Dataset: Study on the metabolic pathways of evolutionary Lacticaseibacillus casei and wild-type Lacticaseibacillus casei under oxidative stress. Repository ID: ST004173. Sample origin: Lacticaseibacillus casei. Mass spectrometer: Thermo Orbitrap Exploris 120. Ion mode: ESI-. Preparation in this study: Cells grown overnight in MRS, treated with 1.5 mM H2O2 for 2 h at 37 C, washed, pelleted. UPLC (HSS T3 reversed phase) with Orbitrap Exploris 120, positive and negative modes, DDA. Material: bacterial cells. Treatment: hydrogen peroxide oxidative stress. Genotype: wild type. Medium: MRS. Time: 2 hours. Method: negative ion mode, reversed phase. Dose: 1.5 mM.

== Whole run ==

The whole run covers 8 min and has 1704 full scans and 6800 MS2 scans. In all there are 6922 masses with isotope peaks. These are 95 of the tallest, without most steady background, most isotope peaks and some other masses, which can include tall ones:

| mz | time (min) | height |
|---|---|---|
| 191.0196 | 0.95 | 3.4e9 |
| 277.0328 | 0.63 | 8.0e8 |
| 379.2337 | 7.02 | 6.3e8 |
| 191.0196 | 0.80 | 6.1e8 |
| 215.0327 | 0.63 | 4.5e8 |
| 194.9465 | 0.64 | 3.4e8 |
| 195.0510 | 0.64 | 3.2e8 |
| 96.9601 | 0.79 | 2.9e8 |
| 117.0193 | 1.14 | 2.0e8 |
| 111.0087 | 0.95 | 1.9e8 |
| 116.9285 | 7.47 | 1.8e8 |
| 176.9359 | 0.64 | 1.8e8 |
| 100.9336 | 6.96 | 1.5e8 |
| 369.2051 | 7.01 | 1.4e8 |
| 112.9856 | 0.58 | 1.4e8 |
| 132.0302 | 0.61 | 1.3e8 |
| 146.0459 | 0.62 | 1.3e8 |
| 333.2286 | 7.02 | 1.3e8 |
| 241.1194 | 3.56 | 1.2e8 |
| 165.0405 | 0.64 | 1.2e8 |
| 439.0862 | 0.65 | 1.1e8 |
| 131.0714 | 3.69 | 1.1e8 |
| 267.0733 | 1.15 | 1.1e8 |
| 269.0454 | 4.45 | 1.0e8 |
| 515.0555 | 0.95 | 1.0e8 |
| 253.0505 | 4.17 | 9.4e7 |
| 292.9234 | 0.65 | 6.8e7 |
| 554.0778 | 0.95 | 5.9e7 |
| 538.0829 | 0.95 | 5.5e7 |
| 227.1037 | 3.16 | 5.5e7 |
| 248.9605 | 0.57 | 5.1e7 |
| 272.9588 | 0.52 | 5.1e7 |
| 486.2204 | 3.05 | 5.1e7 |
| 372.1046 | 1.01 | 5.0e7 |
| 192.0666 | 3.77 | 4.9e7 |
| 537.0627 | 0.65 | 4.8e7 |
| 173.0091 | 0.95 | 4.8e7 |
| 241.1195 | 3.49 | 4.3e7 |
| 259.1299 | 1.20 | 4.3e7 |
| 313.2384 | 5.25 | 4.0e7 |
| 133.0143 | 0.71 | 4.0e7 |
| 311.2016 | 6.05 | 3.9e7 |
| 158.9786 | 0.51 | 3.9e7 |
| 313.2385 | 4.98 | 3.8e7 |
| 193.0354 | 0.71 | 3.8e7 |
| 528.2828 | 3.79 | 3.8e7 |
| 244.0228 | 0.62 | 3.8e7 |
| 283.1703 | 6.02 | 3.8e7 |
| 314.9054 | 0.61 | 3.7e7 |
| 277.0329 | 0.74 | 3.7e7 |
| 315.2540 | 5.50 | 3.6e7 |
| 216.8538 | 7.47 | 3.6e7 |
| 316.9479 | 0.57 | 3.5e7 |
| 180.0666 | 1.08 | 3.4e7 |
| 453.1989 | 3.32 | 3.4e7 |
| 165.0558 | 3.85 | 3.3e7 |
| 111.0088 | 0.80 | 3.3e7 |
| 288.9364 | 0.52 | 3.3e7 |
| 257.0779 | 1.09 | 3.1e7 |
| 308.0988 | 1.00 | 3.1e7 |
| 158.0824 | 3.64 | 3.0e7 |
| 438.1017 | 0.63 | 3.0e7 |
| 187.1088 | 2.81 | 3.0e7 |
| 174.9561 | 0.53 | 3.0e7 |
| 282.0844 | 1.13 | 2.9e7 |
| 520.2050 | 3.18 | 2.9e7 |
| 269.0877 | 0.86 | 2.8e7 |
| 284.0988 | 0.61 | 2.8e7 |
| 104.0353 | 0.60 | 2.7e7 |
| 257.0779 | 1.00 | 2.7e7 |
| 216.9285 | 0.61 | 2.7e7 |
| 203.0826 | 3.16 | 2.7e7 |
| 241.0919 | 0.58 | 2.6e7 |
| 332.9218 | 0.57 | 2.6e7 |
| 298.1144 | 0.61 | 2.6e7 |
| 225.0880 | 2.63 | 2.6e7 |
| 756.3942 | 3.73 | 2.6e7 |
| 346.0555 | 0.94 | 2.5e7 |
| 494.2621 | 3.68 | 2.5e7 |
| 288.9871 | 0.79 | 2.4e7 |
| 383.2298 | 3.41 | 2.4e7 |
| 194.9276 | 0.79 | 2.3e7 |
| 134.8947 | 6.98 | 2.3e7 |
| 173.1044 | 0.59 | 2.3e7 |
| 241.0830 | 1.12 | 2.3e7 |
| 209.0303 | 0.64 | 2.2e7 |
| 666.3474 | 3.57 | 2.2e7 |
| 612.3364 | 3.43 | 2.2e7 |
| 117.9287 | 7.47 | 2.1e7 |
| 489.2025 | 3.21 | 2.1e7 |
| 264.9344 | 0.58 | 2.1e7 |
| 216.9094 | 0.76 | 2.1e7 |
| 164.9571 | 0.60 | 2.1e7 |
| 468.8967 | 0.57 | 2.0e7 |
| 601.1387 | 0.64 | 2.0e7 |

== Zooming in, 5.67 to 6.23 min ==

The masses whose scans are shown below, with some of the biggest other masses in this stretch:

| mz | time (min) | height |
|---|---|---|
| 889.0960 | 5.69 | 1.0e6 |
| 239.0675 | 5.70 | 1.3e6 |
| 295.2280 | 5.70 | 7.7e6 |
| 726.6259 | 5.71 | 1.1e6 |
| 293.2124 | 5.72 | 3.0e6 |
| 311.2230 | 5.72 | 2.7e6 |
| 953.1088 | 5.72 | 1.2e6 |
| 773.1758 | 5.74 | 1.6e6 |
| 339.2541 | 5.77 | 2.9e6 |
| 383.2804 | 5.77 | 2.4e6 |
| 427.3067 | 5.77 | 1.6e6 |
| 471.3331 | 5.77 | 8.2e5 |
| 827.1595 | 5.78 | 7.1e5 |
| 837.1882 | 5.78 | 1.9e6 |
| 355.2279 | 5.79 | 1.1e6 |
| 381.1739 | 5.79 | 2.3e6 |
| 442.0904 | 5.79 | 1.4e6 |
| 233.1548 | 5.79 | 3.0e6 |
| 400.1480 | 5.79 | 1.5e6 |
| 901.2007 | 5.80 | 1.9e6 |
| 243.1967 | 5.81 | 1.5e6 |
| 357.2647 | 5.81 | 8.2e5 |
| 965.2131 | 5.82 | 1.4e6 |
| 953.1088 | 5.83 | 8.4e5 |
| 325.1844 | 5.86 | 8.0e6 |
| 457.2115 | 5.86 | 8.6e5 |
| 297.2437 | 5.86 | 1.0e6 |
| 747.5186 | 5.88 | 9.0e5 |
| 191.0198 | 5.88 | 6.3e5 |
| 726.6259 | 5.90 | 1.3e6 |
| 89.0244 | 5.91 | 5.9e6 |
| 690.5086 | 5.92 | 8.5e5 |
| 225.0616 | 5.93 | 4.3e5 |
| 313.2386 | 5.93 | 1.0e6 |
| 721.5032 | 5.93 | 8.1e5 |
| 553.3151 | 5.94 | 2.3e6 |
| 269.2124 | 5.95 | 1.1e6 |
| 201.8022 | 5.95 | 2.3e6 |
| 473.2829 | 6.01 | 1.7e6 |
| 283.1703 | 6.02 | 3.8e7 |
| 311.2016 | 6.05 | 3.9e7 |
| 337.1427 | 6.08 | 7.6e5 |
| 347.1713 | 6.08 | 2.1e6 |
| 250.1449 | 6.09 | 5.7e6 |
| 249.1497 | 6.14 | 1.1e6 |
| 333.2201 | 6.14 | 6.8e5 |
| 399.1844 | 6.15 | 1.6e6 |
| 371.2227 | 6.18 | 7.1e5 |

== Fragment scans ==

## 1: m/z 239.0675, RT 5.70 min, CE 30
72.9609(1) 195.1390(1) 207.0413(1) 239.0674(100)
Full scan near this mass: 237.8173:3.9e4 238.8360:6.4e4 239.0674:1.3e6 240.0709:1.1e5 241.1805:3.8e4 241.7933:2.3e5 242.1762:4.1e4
Best ion formula, uncertain: C10H11N2O5-.

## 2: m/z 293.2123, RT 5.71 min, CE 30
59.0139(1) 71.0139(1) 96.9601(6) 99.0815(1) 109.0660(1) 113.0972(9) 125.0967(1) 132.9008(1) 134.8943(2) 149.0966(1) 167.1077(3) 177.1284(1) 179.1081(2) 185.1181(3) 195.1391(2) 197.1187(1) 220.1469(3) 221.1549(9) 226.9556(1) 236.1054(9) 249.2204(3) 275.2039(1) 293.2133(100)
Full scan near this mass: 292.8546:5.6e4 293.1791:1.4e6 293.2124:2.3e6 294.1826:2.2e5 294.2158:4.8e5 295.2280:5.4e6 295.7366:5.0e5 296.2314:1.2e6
Ion C18H29O3-, likely [M-H]- of C18H30O3; structure open. Estimated probability 0.98.
Peak assignments:
- 59.0139 C2H3O2-
- 71.0139 C3H3O2-
- 99.0815 C6H11O-
- 109.0660 C7H9O-
- 113.0972 C7H13O-
- 125.0967 C8H13O-
- 149.0966 C10H13O-
- 167.1077 C10H15O2-
- 177.1284 C12H17O-
- 179.1081 C11H15O2-
- 185.1181 C10H17O3-
- 195.1391 C12H19O2-
- 197.1187 C11H17O3-
- 220.1469 C14H20O2-•
- 221.1549 C14H21O2-
- 293.2133 precursor

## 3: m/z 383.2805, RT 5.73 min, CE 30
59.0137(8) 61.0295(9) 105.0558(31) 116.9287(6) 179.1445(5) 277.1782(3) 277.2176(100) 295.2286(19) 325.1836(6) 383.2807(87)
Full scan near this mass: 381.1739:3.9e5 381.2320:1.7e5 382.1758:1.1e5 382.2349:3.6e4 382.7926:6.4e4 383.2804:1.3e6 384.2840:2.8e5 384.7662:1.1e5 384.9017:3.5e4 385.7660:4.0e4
Ion formula C22H39O5-; adduct and structure open. Estimated probability 1.00.
Peak assignments:
- 59.0137 C2H3O2-
- 61.0295 C2H5O2-
- 105.0558 C4H9O3-
- 179.1445 C12H19O-
- 277.2176 C18H29O2-
- 295.2286 C18H31O3-
- 383.2807 precursor

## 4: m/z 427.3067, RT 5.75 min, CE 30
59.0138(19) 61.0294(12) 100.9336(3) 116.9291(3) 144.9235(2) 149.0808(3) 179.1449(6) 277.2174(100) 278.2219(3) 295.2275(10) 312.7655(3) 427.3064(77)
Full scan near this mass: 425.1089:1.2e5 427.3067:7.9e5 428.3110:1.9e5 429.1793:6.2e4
Ion C24H43O6-, likely [M-H]- of C24H44O6; structure open. Estimated probability 0.91.
Peak assignments:
- 59.0138 C2H3O2-
- 61.0294 C2H5O2-
- 179.1449 C12H19O-
- 277.2174 C18H29O2-
- 295.2275 C18H31O3-
- 427.3064 precursor
Possible structures for C24H44O6 [M-H]- (probability):
- CCCCCC(C=CC=CCCCCCCCC(=O)O)OCCOCCOCCO (in silico) 0.08
- CCCCCC(O)C=CC=CCCCCCCCC(=O)OCCOCCOCCO (in silico) 0.05
- other 0.87

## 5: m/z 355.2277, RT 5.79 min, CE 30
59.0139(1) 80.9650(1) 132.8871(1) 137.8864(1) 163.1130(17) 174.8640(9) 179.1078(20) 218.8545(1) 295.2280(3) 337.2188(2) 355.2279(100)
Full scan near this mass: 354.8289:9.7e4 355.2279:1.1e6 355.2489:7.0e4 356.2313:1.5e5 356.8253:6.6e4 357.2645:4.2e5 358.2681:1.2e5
Ion C23H31O3-, likely [M-H]- of C23H32O3; structure open. Estimated probability 0.96.
Peak assignments:
- 59.0139 C2H3O2-
- 163.1130 C11H15O-
- 179.1078 C11H15O2-
- 355.2279 precursor
Possible structures for C23H32O3 [M-H]- (probability):
- Cc1cc(Cc2cc(C)cc(C(C)(C)CO)c2O)c(O)c(C(C)(C)C)c1 (in silico) 0.07
- Cc1cc(Cc2cc(CO)cc(C(C)(C)C)c2O)c(O)c(C(C)(C)C)c1 (in silico) 0.06
- other 0.87

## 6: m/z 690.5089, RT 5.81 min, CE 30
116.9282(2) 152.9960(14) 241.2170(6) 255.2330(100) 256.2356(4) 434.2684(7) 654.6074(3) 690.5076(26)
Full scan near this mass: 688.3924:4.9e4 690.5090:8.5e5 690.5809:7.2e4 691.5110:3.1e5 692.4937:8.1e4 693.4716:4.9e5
Ion formula C37H73NO8P-; adduct and structure open. Estimated probability 1.00.
Peak assignments:
- 152.9960 C3H6O5P-
- 241.2170 C15H29O2-
- 255.2330 C16H31O2-
- 434.2684 C21H41NO6P-
- 690.5076 precursor

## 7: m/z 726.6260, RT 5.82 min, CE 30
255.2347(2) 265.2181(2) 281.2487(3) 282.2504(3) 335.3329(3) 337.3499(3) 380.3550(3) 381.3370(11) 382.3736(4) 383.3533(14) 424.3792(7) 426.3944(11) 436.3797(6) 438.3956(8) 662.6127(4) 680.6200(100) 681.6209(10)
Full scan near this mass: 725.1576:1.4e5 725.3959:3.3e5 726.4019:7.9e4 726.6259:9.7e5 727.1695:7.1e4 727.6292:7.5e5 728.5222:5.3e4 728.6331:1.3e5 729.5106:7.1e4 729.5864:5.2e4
Ion formula C43H84NO7-; adduct and structure open. Estimated probability 1.00. Likely class: Sphingolipids.
Peak assignments:
- 381.3370 C24H45O3-
- 383.3533 C24H47O3-
- 424.3792 C26H50NO3-
- 426.3944 C26H52NO3-
- 436.3797 C27H50NO3-
- 438.3956 C27H52NO3-
- 680.6200 C42H82NO5-

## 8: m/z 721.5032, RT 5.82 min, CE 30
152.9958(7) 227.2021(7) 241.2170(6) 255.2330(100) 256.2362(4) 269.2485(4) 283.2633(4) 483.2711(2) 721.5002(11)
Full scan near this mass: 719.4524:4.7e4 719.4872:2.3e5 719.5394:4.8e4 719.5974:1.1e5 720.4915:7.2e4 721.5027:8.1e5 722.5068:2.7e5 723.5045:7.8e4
PG 16:0_16:0, C38H75O10P, [M-H]-; phosphatidylglycerol (or its isomer BMP) by its class-specific fragments.
Peak assignments:
- 152.9958 C3H6O5P-
- 227.2021 C14H27O2-
- 241.2170 C15H29O2-
- 255.2330 C16H31O2-
- 721.5002 precursor

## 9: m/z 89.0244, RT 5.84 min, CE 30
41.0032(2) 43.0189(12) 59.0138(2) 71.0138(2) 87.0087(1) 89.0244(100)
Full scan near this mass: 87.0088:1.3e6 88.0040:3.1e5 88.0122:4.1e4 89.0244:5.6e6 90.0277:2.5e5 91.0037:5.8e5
Ion formula C3H5O3-; adduct and structure open. Possibly formed in the source. Estimated probability 1.00.
Peak assignments:
- 41.0032 C2HO-
- 43.0189 C2H3O-
- 59.0138 C2H3O2-
- 71.0138 C3H3O2-
- 89.0244 precursor

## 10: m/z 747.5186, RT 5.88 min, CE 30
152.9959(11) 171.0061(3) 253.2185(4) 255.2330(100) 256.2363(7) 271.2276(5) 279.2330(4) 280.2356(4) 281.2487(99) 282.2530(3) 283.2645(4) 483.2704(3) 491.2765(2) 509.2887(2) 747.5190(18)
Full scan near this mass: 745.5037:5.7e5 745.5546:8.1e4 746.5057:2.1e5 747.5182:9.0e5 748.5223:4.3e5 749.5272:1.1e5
Level 3: PG 16:0_18:1 | C40H77O10P | [M-H]-.
Peak assignments:
- 152.9959 C3H6O5P-
- 255.2330 C16H31O2-
- 271.2276 C16H31O3-
- 279.2330 C18H31O2-
- 281.2487 C18H33O2-
- 747.5190 precursor

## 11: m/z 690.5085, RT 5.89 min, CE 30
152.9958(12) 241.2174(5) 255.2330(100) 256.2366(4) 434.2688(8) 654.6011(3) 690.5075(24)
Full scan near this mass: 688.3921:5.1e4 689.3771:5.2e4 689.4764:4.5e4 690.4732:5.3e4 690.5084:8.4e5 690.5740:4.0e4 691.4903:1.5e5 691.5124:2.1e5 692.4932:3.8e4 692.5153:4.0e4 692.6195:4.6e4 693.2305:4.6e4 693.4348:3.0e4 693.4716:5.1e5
Ion formula C37H73NO8P-; adduct and structure open. Estimated probability 1.00.
Peak assignments:
- 152.9958 C3H6O5P-
- 241.2174 C15H29O2-
- 255.2330 C16H31O2-
- 434.2688 C21H41NO6P-
- 690.5075 precursor

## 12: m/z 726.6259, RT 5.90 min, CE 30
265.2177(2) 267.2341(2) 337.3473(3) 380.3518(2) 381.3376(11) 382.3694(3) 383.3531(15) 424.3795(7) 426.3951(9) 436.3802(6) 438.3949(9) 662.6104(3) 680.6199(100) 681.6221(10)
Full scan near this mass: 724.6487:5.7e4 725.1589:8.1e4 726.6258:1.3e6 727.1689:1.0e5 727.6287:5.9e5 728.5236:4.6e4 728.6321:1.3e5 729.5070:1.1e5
Ion formula C43H84NO7-; adduct and structure open. Estimated probability 1.00. Likely class: Sphingolipids.
Peak assignments:
- 381.3376 C24H45O3-
- 383.3531 C24H47O3-
- 424.3795 C26H50NO3-
- 426.3951 C26H52NO3-
- 436.3802 C27H50NO3-
- 438.3949 C27H52NO3-
- 680.6199 C42H82NO5-

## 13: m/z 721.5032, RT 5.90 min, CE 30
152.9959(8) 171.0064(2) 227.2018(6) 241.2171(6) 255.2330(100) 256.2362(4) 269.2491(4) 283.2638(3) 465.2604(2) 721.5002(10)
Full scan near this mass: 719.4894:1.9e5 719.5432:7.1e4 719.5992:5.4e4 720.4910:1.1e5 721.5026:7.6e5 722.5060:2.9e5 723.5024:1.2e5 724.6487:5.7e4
Fragments are those of a phosphatidylglycerol (or its isomer BMP). Mass fits PG 16:0_16:0, C38H75O10P, as [M-H]-.
Peak assignments:
- 152.9959 C3H6O5P-
- 227.2018 C14H27O2-
- 241.2171 C15H29O2-
- 255.2330 C16H31O2-
- 721.5002 precursor

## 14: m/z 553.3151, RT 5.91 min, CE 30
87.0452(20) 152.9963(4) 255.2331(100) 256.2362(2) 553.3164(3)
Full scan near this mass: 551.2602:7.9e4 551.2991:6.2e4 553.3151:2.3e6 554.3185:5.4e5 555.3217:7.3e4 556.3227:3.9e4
Ion formula C26H50O10P-; adduct and structure open. Estimated probability 1.00.
Peak assignments:
- 87.0452 C4H7O2-
- 255.2331 C16H31O2-
- 553.3164 precursor

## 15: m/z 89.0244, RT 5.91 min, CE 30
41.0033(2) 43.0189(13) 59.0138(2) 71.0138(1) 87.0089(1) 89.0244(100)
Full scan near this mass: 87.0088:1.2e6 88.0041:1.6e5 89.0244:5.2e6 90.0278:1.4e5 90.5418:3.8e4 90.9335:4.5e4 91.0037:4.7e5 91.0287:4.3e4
Ion formula C3H5O3-; adduct and structure open. Possibly formed in the source. Estimated probability 1.00.
Peak assignments:
- 41.0033 C2HO-
- 43.0189 C2H3O-
- 59.0138 C2H3O2-
- 71.0138 C3H3O2-
- 89.0244 precursor

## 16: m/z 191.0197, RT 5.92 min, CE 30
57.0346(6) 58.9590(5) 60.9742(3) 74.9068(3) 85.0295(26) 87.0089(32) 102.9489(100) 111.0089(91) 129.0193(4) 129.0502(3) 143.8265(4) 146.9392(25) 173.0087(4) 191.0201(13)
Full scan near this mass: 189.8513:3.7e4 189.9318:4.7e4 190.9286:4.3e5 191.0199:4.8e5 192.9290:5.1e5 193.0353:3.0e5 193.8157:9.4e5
Level 2: Citric acid | C6H8O7 | [M-H]- | O=C(O)CC(O)(CC(=O)O)C(=O)O.
Peak assignments:
- 57.0346 C3H5O-
- 85.0295 C4H5O2-
- 87.0089 C3H3O3-
- 111.0089 C5H3O3-
- 129.0193 C5H5O4-
- 173.0087 C6H5O6-
- 191.0201 precursor

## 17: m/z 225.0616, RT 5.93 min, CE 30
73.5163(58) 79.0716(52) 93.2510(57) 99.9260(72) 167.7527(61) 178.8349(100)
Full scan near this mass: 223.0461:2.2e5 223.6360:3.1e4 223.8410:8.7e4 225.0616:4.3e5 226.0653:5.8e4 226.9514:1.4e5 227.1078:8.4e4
Best ion formula, uncertain: C7H13O8-. Much of the strong signal is not assigned to this ion.

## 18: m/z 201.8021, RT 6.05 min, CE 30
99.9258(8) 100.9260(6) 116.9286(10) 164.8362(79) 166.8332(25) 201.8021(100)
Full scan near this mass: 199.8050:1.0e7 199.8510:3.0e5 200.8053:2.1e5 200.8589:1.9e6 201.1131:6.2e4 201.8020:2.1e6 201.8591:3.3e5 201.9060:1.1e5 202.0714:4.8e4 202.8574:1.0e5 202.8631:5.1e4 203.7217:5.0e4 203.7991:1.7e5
Reads as inorganic or metal-containing ion. Estimated probability 0.80.

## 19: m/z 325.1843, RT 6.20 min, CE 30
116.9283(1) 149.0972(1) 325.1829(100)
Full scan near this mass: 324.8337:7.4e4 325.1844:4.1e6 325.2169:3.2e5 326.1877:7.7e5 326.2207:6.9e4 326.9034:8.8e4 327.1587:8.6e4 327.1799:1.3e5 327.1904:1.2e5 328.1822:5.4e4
Ion formula C18H29O3S-; adduct and structure open. Estimated probability 0.99.
Peak assignments:
- 149.0972 C10H13O-
- 325.1829 precursor

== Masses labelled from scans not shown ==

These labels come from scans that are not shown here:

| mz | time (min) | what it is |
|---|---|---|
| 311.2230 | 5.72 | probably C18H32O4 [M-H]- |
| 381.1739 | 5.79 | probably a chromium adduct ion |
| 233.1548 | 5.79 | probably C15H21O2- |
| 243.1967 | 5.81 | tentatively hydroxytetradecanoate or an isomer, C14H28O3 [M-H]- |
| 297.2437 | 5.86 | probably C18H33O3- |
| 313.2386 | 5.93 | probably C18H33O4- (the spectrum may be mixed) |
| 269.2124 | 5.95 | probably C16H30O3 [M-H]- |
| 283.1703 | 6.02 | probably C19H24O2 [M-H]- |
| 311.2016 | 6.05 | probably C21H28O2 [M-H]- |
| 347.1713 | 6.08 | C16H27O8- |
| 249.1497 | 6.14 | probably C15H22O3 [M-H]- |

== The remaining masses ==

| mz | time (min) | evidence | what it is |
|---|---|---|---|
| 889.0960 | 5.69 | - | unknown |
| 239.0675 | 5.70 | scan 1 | tentatively C10H11N2O5- |
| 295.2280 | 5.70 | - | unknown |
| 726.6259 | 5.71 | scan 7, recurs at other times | C43H84NO7- (perhaps background, or a peak's tail) |
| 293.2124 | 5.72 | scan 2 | probably C18H30O3 [M-H]- |
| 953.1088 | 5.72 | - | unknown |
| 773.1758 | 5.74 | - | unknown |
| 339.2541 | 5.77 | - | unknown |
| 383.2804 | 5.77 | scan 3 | C22H39O5- |
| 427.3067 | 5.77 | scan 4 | probably C24H44O6 [M-H]- |
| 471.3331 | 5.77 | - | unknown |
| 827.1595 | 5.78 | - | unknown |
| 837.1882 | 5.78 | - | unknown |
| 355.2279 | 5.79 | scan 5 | probably C23H32O3 [M-H]- |
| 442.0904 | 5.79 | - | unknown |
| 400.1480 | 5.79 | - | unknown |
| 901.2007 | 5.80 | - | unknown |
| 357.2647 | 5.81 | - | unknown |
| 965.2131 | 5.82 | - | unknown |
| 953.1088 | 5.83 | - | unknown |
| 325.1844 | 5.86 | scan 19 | C18H29O3S- |
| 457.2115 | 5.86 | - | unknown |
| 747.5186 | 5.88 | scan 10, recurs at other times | PG 16:0_18:1 or its isomer BMP, C40H77O10P [M-H]- (perhaps background, or a peak's tail) |
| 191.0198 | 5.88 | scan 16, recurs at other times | putatively Citric acid, C6H8O7 [M-H]- (perhaps background, or a peak's tail) |
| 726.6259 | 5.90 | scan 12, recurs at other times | C43H84NO7- (perhaps background, or a peak's tail) |
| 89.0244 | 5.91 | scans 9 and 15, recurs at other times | C3H5O3- (perhaps background, or a peak's tail) |
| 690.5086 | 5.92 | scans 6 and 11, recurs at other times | C37H73NO8P- (perhaps background, or a peak's tail) |
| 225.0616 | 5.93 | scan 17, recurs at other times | tentatively C7H13O8- (the spectrum may be mixed) (perhaps background, or a peak's tail) |
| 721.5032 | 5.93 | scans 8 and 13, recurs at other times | PG 16:0_16:0 or its isomer BMP, C38H75O10P [M-H]- (perhaps background, or a peak's tail) |
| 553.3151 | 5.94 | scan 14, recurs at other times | C26H50O10P- (perhaps background, or a peak's tail) |
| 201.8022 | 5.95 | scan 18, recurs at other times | probably an inorganic or metal-containing ion (perhaps background, or a peak's tail) |
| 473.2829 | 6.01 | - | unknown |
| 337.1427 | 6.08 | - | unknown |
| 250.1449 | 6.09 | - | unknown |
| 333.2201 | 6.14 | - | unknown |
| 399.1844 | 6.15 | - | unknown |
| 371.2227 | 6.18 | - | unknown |